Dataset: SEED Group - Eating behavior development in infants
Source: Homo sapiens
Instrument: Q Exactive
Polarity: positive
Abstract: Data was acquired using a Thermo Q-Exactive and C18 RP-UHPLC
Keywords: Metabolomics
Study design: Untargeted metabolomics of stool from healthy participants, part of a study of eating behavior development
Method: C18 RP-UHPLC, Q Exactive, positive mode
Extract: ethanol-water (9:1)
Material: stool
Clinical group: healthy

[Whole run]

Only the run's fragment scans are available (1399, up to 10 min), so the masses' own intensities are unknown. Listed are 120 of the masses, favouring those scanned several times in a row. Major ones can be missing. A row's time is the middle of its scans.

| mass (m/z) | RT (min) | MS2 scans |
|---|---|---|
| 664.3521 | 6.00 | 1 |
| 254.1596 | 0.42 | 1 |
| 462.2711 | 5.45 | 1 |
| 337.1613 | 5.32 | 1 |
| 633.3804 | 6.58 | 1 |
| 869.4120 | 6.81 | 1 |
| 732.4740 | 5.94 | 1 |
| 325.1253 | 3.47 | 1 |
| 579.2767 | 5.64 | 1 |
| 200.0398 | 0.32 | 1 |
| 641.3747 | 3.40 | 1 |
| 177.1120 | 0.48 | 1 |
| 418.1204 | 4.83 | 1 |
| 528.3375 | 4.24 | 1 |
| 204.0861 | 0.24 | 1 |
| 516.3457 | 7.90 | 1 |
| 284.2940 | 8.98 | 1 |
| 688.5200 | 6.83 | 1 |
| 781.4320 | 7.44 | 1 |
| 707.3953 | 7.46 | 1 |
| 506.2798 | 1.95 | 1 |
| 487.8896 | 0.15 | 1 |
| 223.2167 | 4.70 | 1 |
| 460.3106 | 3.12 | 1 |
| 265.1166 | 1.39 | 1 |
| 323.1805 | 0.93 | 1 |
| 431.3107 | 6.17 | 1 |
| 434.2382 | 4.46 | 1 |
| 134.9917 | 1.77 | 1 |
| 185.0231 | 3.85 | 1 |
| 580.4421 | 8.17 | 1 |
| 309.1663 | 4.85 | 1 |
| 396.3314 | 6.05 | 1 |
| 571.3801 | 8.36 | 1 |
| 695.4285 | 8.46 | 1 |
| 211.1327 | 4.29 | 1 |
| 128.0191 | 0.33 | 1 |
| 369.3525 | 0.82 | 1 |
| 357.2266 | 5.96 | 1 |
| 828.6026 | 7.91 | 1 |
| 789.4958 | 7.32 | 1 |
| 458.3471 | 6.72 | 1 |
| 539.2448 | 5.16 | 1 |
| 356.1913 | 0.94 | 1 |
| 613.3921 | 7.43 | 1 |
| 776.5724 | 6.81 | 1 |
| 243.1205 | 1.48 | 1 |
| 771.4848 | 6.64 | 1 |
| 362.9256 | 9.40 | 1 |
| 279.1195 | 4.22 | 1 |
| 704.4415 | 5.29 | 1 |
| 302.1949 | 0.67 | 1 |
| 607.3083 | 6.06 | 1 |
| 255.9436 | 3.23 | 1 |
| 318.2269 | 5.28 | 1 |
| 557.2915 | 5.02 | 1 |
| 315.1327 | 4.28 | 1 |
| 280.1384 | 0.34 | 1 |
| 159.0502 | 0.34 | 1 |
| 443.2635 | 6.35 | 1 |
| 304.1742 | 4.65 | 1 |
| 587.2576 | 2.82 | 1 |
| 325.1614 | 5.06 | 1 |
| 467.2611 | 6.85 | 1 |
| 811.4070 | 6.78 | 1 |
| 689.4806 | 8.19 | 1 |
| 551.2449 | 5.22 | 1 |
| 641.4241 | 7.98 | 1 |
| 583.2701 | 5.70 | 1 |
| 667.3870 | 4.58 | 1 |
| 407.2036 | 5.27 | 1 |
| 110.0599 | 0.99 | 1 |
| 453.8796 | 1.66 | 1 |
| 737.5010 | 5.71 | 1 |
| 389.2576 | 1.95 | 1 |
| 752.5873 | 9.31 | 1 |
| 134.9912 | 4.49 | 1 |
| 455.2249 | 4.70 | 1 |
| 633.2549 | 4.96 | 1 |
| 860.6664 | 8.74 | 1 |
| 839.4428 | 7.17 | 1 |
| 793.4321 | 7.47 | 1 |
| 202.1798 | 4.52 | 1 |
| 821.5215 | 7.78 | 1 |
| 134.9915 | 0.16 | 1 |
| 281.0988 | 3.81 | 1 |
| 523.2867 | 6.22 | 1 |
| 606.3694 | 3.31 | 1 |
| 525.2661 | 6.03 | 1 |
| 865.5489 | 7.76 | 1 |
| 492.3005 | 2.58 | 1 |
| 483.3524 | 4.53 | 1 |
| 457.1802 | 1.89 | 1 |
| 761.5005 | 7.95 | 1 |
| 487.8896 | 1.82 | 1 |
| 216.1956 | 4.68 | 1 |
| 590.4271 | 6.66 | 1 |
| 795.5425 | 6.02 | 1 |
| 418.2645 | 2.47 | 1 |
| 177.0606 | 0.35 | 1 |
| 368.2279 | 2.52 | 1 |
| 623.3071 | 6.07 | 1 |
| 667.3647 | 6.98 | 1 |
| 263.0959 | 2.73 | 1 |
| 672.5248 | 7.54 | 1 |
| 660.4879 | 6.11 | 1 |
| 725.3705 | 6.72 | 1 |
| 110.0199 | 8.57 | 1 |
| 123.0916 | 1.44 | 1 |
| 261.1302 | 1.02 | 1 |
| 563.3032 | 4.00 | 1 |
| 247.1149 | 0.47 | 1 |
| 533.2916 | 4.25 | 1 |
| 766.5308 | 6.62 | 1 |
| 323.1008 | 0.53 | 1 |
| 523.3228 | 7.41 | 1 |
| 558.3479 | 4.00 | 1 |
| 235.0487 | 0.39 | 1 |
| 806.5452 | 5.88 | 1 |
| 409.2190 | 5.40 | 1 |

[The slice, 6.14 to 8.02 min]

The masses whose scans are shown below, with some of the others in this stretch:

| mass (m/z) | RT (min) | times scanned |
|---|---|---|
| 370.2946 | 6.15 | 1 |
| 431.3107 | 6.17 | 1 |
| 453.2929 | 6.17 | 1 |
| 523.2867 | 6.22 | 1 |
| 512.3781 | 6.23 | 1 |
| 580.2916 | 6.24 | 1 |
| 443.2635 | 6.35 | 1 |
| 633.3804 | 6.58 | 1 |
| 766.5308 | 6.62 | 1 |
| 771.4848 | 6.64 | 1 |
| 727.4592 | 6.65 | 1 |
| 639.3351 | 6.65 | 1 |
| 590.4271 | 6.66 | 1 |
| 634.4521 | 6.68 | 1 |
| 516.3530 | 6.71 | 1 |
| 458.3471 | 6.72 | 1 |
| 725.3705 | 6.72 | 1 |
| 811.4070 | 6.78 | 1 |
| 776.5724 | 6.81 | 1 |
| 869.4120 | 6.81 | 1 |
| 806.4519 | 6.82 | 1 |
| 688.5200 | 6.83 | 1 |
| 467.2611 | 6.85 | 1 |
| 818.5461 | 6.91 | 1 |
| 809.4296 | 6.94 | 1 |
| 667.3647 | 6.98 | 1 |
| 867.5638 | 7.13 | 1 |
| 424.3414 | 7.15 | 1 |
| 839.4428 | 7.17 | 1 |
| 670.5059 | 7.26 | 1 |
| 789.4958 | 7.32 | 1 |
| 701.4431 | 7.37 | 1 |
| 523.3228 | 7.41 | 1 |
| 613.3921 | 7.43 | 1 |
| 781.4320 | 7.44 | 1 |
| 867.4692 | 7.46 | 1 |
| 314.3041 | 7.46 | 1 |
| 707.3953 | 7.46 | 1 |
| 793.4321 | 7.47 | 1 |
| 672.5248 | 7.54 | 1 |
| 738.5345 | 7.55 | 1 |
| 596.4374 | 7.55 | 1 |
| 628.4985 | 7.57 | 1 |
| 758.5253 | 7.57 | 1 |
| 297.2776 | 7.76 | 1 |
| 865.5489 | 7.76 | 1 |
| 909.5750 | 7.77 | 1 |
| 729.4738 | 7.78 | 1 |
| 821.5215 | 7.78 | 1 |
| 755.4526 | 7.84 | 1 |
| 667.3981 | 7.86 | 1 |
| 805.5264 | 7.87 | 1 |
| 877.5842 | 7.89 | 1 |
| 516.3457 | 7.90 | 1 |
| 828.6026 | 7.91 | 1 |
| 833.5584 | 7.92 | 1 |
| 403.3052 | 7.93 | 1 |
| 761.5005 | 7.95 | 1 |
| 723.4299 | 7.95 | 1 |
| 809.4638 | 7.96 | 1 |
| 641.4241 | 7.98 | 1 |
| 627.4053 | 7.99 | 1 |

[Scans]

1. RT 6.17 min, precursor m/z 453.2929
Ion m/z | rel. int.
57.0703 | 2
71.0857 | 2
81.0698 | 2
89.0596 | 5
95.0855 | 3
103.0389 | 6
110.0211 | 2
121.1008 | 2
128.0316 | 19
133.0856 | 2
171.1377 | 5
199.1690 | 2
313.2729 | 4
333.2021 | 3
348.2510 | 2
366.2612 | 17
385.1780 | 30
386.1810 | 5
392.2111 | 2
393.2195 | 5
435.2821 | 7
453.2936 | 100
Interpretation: Ion C22H42N2NaO6+, likely [M+Na]+ of C22H42N2O6; structure open. Estimated probability 0.98. Likely class: Carboxylic acids and derivatives.
Peaks: 57.0703 = C4H9+; 71.0857 = C5H11+; 81.0698 = C6H9+; 95.0855 = C7H11+; 103.0389 = C4H7O3+; 110.0211 = C3H5NNaO2+; 121.1008 = C9H13+; 128.0316 = C3H7NNaO3+; 171.1377 = C10H19O2+; 199.1690 = C12H23O2+; 313.2729 = C19H37O3+; 348.2510 = C19H35NNaO3+; 366.2612 = C19H37NNaO4+ loss of C3H5NO2; 435.2821 = C22H40N2NaO5+ loss of H2O; 453.2936 = precursor
Chance of each structure for C22H42N2O6 [M+Na]+: N-3-hydroxy-13-methyl-hexadecanoyl glycyl-serine, CC(C)CCCCCCCCCCCC(O)CC(=O)NCC(=O)NC(CO)C(=O)O, p=0.10; something else, p=0.90

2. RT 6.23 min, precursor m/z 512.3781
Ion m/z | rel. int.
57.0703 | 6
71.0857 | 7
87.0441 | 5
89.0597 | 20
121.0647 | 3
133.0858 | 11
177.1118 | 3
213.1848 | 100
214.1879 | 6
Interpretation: Formula candidates: C25H54NO9+ 0.80. If right, neutral C25H50O9, [M+NH4]+. Under C25H54NO9+: fragment formulas: 213.1848 C13H25O2+, 89.0597 C4H9O2+, 87.0441 C4H7O2+, 71.0857 C5H11+, 57.0703 C4H9+.

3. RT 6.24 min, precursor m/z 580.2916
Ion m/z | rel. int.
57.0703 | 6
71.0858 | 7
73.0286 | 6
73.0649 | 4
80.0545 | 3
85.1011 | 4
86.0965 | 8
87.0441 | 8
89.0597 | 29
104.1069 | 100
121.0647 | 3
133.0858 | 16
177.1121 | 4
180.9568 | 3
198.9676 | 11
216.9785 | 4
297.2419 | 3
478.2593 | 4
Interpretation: Formula candidates: C28H47NNaO8S+ 0.14. By mass alone: 104.1069 C5H14NO+, 89.0597 C4H9O2+, 87.0441 C4H7O2+, 86.0965 C5H12N+, 73.0286 C3H5O2+, 71.0858 C5H11+, 57.0703 C4H9+.

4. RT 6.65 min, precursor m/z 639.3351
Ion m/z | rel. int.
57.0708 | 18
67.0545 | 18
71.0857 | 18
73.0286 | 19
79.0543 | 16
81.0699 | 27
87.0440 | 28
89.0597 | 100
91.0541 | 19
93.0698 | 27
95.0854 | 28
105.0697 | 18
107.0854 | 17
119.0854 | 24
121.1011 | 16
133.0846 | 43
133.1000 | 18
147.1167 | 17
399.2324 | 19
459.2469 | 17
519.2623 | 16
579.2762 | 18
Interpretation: By mass alone: 147.1167 C11H15+, 121.1011 C9H13+, 119.0854 C9H11+, 107.0854 C8H11+, 105.0697 C8H9+, 95.0854 C7H11+, 93.0698 C7H9+, 91.0541 C7H7+, 89.0597 C4H9O2+, 87.0440 C4H7O2+, 81.0699 C6H9+, 79.0543 C6H7+, 73.0286 C3H5O2+, 71.0857 C5H11+, 67.0545 C5H7+.

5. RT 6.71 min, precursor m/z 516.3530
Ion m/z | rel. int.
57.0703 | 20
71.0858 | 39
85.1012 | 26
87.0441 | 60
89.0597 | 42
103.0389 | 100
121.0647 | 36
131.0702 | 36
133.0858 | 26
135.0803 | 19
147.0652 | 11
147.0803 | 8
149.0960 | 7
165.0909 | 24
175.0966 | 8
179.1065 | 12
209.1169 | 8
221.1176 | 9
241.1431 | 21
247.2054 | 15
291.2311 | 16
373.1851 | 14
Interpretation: [M+NH4]+ of C27H46O8; a weak lead is CCCCCCCCCc1ccc(OCCOCCOCCOCCOCCOCC(=O)O)cc1 or something close to it. Estimated probability 0.51.
Peaks: 57.0703 = C4H9+; 71.0858 = C5H11+; 85.1012 = C6H13+; 87.0441 = C4H7O2+; 103.0389 = C4H7O3+; 121.0647 = C8H9O+; 131.0702 = C6H11O3+; 135.0803 = C9H11O+; 147.0652 = C6H11O4+; 147.0803 = C10H11O+; 149.0960 = C10H13O+; 165.0909 = C10H13O2+; 175.0966 = C8H15O4+; 179.1065 = C11H15O2+; 209.1169 = C12H17O3+; 221.1176 = C13H17O3+; 241.1431 = C13H21O4+; 247.2054 = C17H27O+; 291.2311 = C19H31O2+; 373.1851 = C18H29O8+
Chance of each structure for C27H46O8 [M+NH4]+: CCCCCCCCCc1ccc(OCCOCCOCCOCCOCCOCC(=O)O)cc1, p=0.34; CCCCCCC(C)(C)c1ccc(OCCOCCOCCOCCOCCOCC(=O)O)cc1 (in silico), p=0.03; something else, p=0.63

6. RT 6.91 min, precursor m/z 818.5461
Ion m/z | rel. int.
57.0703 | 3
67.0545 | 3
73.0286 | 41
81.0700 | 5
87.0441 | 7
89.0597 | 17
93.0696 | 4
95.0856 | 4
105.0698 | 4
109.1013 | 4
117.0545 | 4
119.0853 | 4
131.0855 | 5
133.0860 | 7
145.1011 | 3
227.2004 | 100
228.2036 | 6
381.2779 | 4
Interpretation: [M+NH4]+ of C39H76O16; a weak lead is CCCCCCCCCCCC(=O)OCCOCCOCCOCCOCCOCCOCCOCCOCCOCCOCCOCCOCCC(=O)O or something close to it. Estimated probability 0.51.
Peaks: 73.0286 = C3H5O2+; 81.0700 = C6H9+; 87.0441 = C4H7O2+; 89.0597 = C4H9O2+; 95.0856 = C7H11+; 109.1013 = C8H13+; 117.0545 = C5H9O3+; 119.0853 = C9H11+; 131.0855 = C10H11+; 227.2004 = C14H27O2+; 381.2779 = C26H37O2+
Chance of each structure for C39H76O16 [M+NH4]+: CCCCCCCCCCCC(=O)OCCOCCOCCOCCOCCOCCOCCOCCOCCOCCOCCOCCOCCC(=O)O, p=0.20; CCCCCCCCCCCC(=O)OCCOCCOCCOCCOCCOCCOCCOCCOCCOCCOCCOCCOCC(=O)OC, p=0.19; something else, p=0.61

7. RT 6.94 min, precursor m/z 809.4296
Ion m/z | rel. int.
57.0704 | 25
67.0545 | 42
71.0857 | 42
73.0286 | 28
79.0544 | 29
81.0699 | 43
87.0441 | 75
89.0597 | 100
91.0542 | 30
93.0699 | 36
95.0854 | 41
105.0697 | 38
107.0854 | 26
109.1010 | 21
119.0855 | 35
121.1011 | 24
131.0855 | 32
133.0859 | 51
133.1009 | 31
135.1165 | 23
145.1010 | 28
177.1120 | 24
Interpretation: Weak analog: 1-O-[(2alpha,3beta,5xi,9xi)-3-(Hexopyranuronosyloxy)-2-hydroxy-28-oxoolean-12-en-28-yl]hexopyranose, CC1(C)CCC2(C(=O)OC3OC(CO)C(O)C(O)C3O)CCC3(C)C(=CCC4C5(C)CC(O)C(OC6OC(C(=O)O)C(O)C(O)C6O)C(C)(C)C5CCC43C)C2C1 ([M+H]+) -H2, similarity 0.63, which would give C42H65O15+. By mass alone: 145.1010 C11H13+, 135.1165 C10H15+, 131.0855 C10H11+, 121.1011 C9H13+, 119.0855 C9H11+, 109.1010 C8H13+, 107.0854 C8H11+, 105.0697 C8H9+, 95.0854 C7H11+, 93.0699 C7H9+, 91.0542 C7H7+, 89.0597 C4H9O2+, 87.0441 C4H7O2+, 81.0699 C6H9+, 79.0544 C6H7+, 73.0286 C3H5O2+, 71.0857 C5H11+, 67.0545 C5H7+, 57.0704 C4H9+.

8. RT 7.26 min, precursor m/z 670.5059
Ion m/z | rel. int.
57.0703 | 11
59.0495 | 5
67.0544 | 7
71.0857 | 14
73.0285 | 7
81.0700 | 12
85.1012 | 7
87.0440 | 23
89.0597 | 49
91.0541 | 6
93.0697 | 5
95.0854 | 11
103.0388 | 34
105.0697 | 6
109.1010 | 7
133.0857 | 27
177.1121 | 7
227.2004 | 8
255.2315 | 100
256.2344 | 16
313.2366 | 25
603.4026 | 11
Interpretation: [M+NH4]+ of C34H68O11; a weak lead is CCCCCCCCCCCCCCCC(=O)OCCOCCOCCOCCOCCOCCOCCOCCOCCO or something close to it. Estimated probability 0.51.
Peaks: 57.0703 = C4H9+; 59.0495 = C3H7O+; 67.0544 = C5H7+; 71.0857 = C5H11+; 73.0285 = C3H5O2+; 81.0700 = C6H9+; 85.1012 = C6H13+; 87.0440 = C4H7O2+; 89.0597 = C4H9O2+; 91.0541 = C7H7+; 93.0697 = C7H9+; 95.0854 = C7H11+; 103.0388 = C4H7O3+; 105.0697 = C8H9+; 109.1010 = C8H13+; 177.1121 = C8H17O4+; 227.2004 = C14H27O2+; 255.2315 = C16H31O2+; 313.2366 = C18H33O4+
Chance of each structure for C34H68O11 [M+NH4]+: CCCCCCCCCCCCCCCC(=O)OCCOCCOCCOCCOCCOCCOCCOCCOCCO, p=0.08; CCCCCCCCCCCCCC(=O)OCCOCCOCCOCCOCCOCCOCCOCCOCCOCC (in silico), p=0.05; something else, p=0.87

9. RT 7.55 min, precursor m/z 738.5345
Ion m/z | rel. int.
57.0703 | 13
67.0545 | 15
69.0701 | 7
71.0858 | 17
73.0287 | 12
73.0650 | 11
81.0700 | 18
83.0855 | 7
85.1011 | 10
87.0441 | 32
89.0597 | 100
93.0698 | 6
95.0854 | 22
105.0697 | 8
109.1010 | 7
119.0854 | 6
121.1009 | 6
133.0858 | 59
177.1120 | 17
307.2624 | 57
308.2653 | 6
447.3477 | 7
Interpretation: [M+NH4]+ of C38H72O12; a weak lead is CCCCCC=CCC=CCCCCCCCC(=O)OCCOCCOCCOCCOCCOCCOCCOCCOCCOCCO or something close to it. Estimated probability 0.65.
Peaks: 57.0703 = C4H9+; 67.0545 = C5H7+; 69.0701 = C5H9+; 71.0858 = C5H11+; 73.0287 = C3H5O2+; 73.0650 = C4H9O+; 81.0700 = C6H9+; 83.0855 = C6H11+; 85.1011 = C6H13+; 87.0441 = C4H7O2+; 89.0597 = C4H9O2+; 93.0698 = C7H9+; 95.0854 = C7H11+; 105.0697 = C8H9+; 109.1010 = C8H13+; 119.0854 = C9H11+; 121.1009 = C9H13+; 177.1120 = C8H17O4+; 307.2624 = C20H35O2+

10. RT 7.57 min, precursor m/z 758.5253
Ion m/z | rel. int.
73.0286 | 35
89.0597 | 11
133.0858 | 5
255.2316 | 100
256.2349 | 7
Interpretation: Ion C37H76NO14+, likely [M+NH4]+ of C37H72O14; structure open. Estimated probability 0.89.
Peaks: 73.0286 = C3H5O2+; 89.0597 = C4H9O2+; 255.2316 = C16H31O2+
Chance of each structure for C37H72O14 [M+NH4]+: CCCCCCCCCCCCCC(=O)OCCOCCOCCOCCOCCOCCOCCOCCOCCOCCOCCC(=O)O (in silico), p=0.06; CCCCCCCCCCCCCC(=O)OCCOCCOCCOCCOCCOCCOCCOCCOCCOCCOCC(=O)OC (in silico), p=0.04; something else, p=0.90

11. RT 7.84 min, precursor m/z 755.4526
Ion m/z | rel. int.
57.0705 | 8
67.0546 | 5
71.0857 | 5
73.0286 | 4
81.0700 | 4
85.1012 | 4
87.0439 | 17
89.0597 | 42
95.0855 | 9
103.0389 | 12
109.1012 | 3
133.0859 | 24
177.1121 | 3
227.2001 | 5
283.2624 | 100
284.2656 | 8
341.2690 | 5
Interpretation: Formula candidates: C35H67N2O15+ 0.18. By mass alone: 103.0389 C4H7O3+, 95.0855 C7H11+, 89.0597 C4H9O2+, 87.0439 C4H7O2+, 57.0705 C4H9+.

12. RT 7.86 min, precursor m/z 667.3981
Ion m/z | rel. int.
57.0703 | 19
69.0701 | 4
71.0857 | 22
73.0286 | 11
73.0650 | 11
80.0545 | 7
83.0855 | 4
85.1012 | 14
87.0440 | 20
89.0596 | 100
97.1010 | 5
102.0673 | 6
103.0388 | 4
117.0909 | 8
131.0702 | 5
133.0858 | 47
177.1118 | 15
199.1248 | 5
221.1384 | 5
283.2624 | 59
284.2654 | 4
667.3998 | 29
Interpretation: By mass alone: 117.0909 C6H13O2+, 97.1010 C7H13+, 89.0596 C4H9O2+, 87.0440 C4H7O2+, 85.1012 C6H13+, 73.0650 C4H9O+, 73.0286 C3H5O2+, 71.0857 C5H11+, 57.0703 C4H9+.

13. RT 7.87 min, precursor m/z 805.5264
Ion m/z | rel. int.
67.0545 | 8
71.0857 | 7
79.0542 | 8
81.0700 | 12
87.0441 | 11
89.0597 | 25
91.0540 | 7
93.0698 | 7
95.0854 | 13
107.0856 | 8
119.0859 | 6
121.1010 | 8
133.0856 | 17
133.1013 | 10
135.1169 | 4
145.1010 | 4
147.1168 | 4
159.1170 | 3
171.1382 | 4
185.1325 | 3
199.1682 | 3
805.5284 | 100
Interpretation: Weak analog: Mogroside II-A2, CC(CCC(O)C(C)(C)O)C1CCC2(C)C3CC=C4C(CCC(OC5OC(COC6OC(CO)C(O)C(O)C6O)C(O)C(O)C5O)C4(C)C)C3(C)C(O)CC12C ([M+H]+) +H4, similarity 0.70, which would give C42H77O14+. By mass alone: 171.1382 C10H19O2+, 159.1170 C12H15+, 147.1168 C11H15+, 145.1010 C11H13+, 135.1169 C10H15+, 121.1010 C9H13+, 119.0859 C9H11+, 107.0856 C8H11+, 95.0854 C7H11+, 93.0698 C7H9+, 91.0540 C7H7+, 89.0597 C4H9O2+, 87.0441 C4H7O2+, 81.0700 C6H9+, 79.0542 C6H7+, 71.0857 C5H11+, 67.0545 C5H7+.

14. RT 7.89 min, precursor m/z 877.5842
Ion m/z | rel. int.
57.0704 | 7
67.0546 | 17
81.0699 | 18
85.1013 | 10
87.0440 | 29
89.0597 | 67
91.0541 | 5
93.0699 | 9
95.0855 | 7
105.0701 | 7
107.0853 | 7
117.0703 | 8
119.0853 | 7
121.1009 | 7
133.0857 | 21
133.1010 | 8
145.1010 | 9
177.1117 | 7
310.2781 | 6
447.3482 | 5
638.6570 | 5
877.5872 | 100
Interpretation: By mass alone: 145.1010 C11H13+, 121.1009 C9H13+, 119.0853 C9H11+, 117.0703 C9H9+, 107.0853 C8H11+, 105.0701 C8H9+, 95.0855 C7H11+, 93.0699 C7H9+, 91.0541 C7H7+, 89.0597 C4H9O2+, 87.0440 C4H7O2+, 85.1013 C6H13+, 81.0699 C6H9+, 67.0546 C5H7+, 57.0704 C4H9+.

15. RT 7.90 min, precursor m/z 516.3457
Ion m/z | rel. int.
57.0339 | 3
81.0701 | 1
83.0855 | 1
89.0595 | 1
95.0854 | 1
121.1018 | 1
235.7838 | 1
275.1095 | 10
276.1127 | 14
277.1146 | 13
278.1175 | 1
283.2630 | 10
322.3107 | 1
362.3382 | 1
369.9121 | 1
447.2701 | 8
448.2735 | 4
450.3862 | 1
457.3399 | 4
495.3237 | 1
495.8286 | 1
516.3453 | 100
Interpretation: By mass alone: 95.0854 C7H11+, 89.0595 C4H9O2+, 83.0855 C6H11+, 81.0701 C6H9+, 57.0339 C3H5O+.

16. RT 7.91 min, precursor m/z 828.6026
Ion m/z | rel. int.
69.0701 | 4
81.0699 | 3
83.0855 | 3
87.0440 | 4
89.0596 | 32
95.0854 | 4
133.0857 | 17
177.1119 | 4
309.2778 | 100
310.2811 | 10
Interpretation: [M+NH4]+ of C42H82O14; a weak lead is CCCCCCCCC=CCCCCCCCC(=O)OCCOCCOCCOCCOCCOCCOCCOCCOCCOCCOCCOCCO or something close to it. Estimated probability 0.69.
Peaks: 69.0701 = C5H9+; 87.0440 = C4H7O2+; 89.0596 = C4H9O2+; 309.2778 = C20H37O2+

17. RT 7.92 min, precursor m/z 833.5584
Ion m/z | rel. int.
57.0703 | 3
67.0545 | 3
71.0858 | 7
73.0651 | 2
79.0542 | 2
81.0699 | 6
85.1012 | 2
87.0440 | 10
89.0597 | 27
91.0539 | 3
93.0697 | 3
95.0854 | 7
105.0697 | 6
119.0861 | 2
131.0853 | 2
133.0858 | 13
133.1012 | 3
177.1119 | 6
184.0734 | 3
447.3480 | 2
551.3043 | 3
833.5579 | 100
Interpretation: Elutes with scan 16, and the two masses fit one molecule, C42H82O14, as [M+NH4]+ there and [M+Na]+ here. So this ion is probably C42H82NaO14+.
Peaks: 57.0703 = C4H9+; 67.0545 = C5H7+; 71.0858 = C5H11+; 73.0651 = C4H9O+; 79.0542 = C6H7+; 81.0699 = C6H9+; 85.1012 = C6H13+; 87.0440 = C4H7O2+; 89.0597 = C4H9O2+; 91.0539 = C7H7+; 93.0697 = C7H9+; 95.0854 = C7H11+; 105.0697 = C8H9+; 119.0861 = C9H11+; 131.0853 = C10H11+; 177.1119 = C8H17O4+; 447.3480 = C28H47O4+; 833.5579 = precursor

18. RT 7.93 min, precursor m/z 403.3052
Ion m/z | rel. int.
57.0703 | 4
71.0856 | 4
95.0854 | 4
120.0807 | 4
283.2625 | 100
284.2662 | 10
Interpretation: Likely 2-[2-(2-hexadecanoyloxyethoxy)ethoxy]acetic acid, CCCCCCCCCCCCCCCC(=O)OCCOCCOCC(=O)O or a close isomer (C22H42O6, [M+H]+). Estimated probability 0.71.
Peaks: 95.0854 = C7H11+; 283.2625 = C18H35O2+

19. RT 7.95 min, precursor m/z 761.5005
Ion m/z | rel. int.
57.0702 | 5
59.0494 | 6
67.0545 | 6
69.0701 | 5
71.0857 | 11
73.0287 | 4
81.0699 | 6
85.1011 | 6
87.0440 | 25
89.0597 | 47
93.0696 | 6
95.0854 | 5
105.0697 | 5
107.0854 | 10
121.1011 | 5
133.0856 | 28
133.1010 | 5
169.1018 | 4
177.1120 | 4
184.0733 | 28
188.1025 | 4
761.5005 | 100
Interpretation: By mass alone: 121.1011 C9H13+, 107.0854 C8H11+, 105.0697 C8H9+, 95.0854 C7H11+, 93.0696 C7H9+, 89.0597 C4H9O2+, 87.0440 C4H7O2+, 85.1011 C6H13+, 81.0699 C6H9+, 73.0287 C3H5O2+, 71.0857 C5H11+, 69.0701 C5H9+, 67.0545 C5H7+, 59.0494 C3H7O+, 57.0702 C4H9+.

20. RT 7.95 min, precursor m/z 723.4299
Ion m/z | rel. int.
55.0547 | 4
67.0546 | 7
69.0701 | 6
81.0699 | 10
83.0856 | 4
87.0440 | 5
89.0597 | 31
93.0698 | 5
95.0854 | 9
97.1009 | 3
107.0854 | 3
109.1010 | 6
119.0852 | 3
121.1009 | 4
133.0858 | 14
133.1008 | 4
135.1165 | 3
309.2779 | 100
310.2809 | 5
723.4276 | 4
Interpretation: Tentative composition C39H63O12+. A better scan would help confirm this. Estimated probability 0.76.
Peaks: 55.0547 = C4H7+; 67.0546 = C5H7+; 69.0701 = C5H9+; 81.0699 = C6H9+; 83.0856 = C6H11+; 87.0440 = C4H7O2+; 89.0597 = C4H9O2+; 93.0698 = C7H9+; 95.0854 = C7H11+; 109.1010 = C8H13+; 121.1009 = C9H13+; 309.2779 = C20H37O2+; 723.4276 = precursor

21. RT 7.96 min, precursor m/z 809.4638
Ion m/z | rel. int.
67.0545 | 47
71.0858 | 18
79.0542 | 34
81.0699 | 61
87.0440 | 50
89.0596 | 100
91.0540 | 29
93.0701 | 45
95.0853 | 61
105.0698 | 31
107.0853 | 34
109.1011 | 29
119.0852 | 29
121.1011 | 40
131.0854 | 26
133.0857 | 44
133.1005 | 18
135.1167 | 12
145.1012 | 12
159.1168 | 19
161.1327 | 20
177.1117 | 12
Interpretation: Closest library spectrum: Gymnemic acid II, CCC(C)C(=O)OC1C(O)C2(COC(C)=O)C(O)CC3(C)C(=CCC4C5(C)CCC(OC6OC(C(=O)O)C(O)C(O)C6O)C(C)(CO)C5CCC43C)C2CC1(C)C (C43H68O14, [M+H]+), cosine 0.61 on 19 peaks; too weak to name it. By mass alone: 161.1327 C12H17+, 159.1168 C12H15+, 145.1012 C11H13+, 135.1167 C10H15+, 131.0854 C10H11+, 121.1011 C9H13+, 119.0852 C9H11+, 109.1011 C8H13+, 107.0853 C8H11+, 105.0698 C8H9+, 95.0853 C7H11+, 93.0701 C7H9+, 91.0540 C7H7+, 89.0596 C4H9O2+, 87.0440 C4H7O2+, 81.0699 C6H9+, 79.0542 C6H7+, 71.0858 C5H11+, 67.0545 C5H7+.

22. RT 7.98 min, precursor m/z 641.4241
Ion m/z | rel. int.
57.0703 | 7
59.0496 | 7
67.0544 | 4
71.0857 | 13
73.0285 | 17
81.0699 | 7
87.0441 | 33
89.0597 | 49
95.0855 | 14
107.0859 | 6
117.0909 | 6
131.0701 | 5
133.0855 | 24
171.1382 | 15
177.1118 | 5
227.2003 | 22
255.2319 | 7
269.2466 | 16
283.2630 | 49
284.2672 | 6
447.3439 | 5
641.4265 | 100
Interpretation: Formula candidates: C35H61O10+ 0.73. If right, neutral C35H60O10, [M+H]+. Under C35H61O10+: assigned ions: 283.2630 C18H35O2+, 269.2466 C17H33O2+, 255.2319 C16H31O2+, 227.2003 C14H27O2+, 171.1382 C10H19O2+, 131.0701 C6H11O3+, 117.0909 C6H13O2+, 107.0859 C8H11+, 95.0855 C7H11+, 87.0441 C4H7O2+, 81.0699 C6H9+, 73.0285 C3H5O2+, 71.0857 C5H11+, 67.0544 C5H7+, 59.0496 C3H7O+, 57.0703 C4H9+.

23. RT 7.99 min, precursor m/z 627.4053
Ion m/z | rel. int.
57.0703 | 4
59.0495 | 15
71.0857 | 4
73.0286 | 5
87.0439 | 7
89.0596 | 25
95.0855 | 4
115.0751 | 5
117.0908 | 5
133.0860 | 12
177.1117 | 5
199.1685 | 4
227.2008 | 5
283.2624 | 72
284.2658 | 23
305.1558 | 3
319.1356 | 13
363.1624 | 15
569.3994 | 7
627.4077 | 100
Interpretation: Tentative composition C32H60NaO10+. Estimated probability 0.59.
Peaks: 57.0703 = C4H9+; 59.0495 = C3H7O+; 71.0857 = C5H11+; 73.0286 = C3H5O2+; 87.0439 = C4H7O2+; 89.0596 = C4H9O2+; 95.0855 = C7H11+; 115.0751 = C6H11O2+; 117.0908 = C6H13O2+; 177.1117 = C8H17O4+; 199.1685 = C12H23O2+; 227.2008 = C14H27O2+; 283.2624 = C18H35O2+; 305.1558 = C12H26NaO7+; 319.1356 = C12H24NaO8+; 363.1624 = C14H28NaO9+; 627.4077 = precursor
Chance of each structure for C32H60O10 [M+Na]+: Tween 80, CCCCCCCCC=CCCCCCCCC(=O)OCCOCC(OCCO)C1OCC(OCCO)C1OCCO, p=0.14; CCCCCCCCC=CCCCCCCCC(=O)OCCOCCOCCOCCOCCOCCOCC(=O)O (in silico), p=0.03; something else, p=0.83

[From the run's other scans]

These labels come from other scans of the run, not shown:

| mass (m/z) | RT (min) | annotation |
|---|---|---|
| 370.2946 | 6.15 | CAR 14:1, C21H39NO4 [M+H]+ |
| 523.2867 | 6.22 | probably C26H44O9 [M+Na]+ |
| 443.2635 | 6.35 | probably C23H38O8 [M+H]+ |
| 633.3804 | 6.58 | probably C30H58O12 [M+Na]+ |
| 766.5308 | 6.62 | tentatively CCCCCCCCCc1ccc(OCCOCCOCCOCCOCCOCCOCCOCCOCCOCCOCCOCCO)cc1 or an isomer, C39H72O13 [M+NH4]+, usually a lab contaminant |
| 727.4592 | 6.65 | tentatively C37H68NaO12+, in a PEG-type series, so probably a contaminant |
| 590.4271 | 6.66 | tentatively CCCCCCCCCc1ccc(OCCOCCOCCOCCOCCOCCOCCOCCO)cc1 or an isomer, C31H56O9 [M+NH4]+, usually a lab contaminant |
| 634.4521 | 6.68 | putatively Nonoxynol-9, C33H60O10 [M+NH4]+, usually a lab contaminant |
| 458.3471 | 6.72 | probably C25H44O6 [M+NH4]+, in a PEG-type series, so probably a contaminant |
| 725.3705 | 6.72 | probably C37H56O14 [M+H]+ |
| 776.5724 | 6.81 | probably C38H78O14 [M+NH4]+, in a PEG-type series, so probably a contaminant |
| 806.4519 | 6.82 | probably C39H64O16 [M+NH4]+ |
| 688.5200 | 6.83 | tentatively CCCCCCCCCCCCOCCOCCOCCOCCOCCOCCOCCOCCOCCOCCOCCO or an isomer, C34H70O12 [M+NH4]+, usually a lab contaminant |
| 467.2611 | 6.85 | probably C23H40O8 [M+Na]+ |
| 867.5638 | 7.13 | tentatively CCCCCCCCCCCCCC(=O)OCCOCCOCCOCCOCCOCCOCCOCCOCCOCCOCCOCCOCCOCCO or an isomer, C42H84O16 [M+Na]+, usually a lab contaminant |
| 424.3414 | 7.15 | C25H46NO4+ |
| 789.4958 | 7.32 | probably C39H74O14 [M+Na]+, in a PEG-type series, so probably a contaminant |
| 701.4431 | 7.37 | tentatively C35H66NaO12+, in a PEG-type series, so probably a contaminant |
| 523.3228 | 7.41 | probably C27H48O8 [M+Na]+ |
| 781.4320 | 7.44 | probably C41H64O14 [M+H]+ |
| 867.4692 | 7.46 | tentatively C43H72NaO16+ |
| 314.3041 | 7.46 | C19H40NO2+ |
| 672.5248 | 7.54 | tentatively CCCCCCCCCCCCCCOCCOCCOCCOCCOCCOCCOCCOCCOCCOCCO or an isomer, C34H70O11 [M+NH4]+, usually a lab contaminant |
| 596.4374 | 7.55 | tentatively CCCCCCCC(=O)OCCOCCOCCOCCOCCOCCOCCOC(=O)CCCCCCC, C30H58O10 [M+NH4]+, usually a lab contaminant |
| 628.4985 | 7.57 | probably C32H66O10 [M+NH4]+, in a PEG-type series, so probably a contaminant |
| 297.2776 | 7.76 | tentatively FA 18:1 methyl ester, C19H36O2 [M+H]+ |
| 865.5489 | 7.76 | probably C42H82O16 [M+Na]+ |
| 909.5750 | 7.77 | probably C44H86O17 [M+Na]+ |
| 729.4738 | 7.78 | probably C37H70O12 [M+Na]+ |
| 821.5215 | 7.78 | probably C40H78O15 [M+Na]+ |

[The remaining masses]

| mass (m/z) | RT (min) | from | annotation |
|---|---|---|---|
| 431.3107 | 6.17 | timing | probably [M+H]+ of the molecule that gives 453.2929 (C22H42N2O6) |
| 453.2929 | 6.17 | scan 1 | probably C22H42N2O6 [M+Na]+ |
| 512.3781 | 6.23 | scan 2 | unknown |
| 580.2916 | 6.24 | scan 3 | unknown |
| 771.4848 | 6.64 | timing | probably [M+Na]+ of the molecule that gives 766.5308 (C39H72O13), usually a lab contaminant |
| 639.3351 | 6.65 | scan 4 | unknown |
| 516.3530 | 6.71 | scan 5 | tentatively CCCCCCCCCc1ccc(OCCOCCOCCOCCOCCOCC(=O)O)cc1 or an isomer, C27H46O8 [M+NH4]+, usually a lab contaminant |
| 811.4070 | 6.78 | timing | probably [M+Na]+ of the molecule that gives 806.4519 (C39H64O16) |
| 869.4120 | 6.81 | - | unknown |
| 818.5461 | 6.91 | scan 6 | tentatively CCCCCCCCCCCC(=O)OCCOCCOCCOCCOCCOCCOCCOCCOCCOCCOCCOCCOCCC(=O)O or an isomer, C39H76O16 [M+NH4]+, usually a lab contaminant |
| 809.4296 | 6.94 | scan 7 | unknown |
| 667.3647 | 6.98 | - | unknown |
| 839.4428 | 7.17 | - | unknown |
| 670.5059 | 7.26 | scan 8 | tentatively CCCCCCCCCCCCCCCC(=O)OCCOCCOCCOCCOCCOCCOCCOCCOCCO or an isomer, C34H68O11 [M+NH4]+, usually a lab contaminant |
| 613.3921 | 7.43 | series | probably an ethoxylated polymer, in a series with steps of C2H4O |
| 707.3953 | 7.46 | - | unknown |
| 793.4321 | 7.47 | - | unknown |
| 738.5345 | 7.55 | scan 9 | tentatively CCCCCC=CCC=CCCCCCCCC(=O)OCCOCCOCCOCCOCCOCCOCCOCCOCCOCCO or an isomer, C38H72O12 [M+NH4]+, usually a lab contaminant |
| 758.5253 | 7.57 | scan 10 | probably C37H72O14 [M+NH4]+ |
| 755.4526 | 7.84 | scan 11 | unknown |
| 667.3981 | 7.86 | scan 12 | unknown |
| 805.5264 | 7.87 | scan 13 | unknown |
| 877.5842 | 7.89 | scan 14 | unknown |
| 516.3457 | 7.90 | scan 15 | unknown |
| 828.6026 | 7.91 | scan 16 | tentatively CCCCCCCCC=CCCCCCCCC(=O)OCCOCCOCCOCCOCCOCCOCCOCCOCCOCCOCCOCCO or an isomer, C42H82O14 [M+NH4]+, usually a lab contaminant |
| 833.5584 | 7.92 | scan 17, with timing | probably [M+Na]+ of the molecule that gives 828.6026 (C42H82O14), usually a lab contaminant |
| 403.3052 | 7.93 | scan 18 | likely 2-[2-(2-hexadecanoyloxyethoxy)ethoxy]acetic acid or an isomer, C22H42O6 [M+H]+, usually a lab contaminant |
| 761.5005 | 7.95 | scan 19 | unknown |
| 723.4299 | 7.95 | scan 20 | tentatively C39H63O12+ |
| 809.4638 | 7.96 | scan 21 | unknown |
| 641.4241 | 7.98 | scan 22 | unknown |
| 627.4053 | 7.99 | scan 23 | tentatively C32H60NaO10+ |

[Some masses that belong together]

- At 6.17 min, 2 masses probably come from one molecule, C22H42N2O6: 453.2929 [M+Na]+ and 431.3107 [M+H]+.
- At 6.62 min, 2 masses probably come from one molecule, tentatively CCCCCCCCCc1ccc(OCCOCCOCCOCCOCCOCCOCCOCCOCCOCCOCCOCCO)cc1 or an isomer (C39H72O13), usually a lab contaminant: 766.5308 [M+NH4]+ and 771.4848 [M+Na]+.
- At 6.82 min, 2 masses probably come from one molecule, C39H64O16: 806.4519 [M+NH4]+ and 811.4070 [M+Na]+.
- At 7.91 min, 2 masses probably come from one molecule, tentatively CCCCCCCCC=CCCCCCCCC(=O)OCCOCCOCCOCCOCCOCCOCCOCCOCCOCCOCCOCCO or an isomer (C42H82O14), usually a lab contaminant: 828.6026 [M+NH4]+ and 833.5584 [M+Na]+.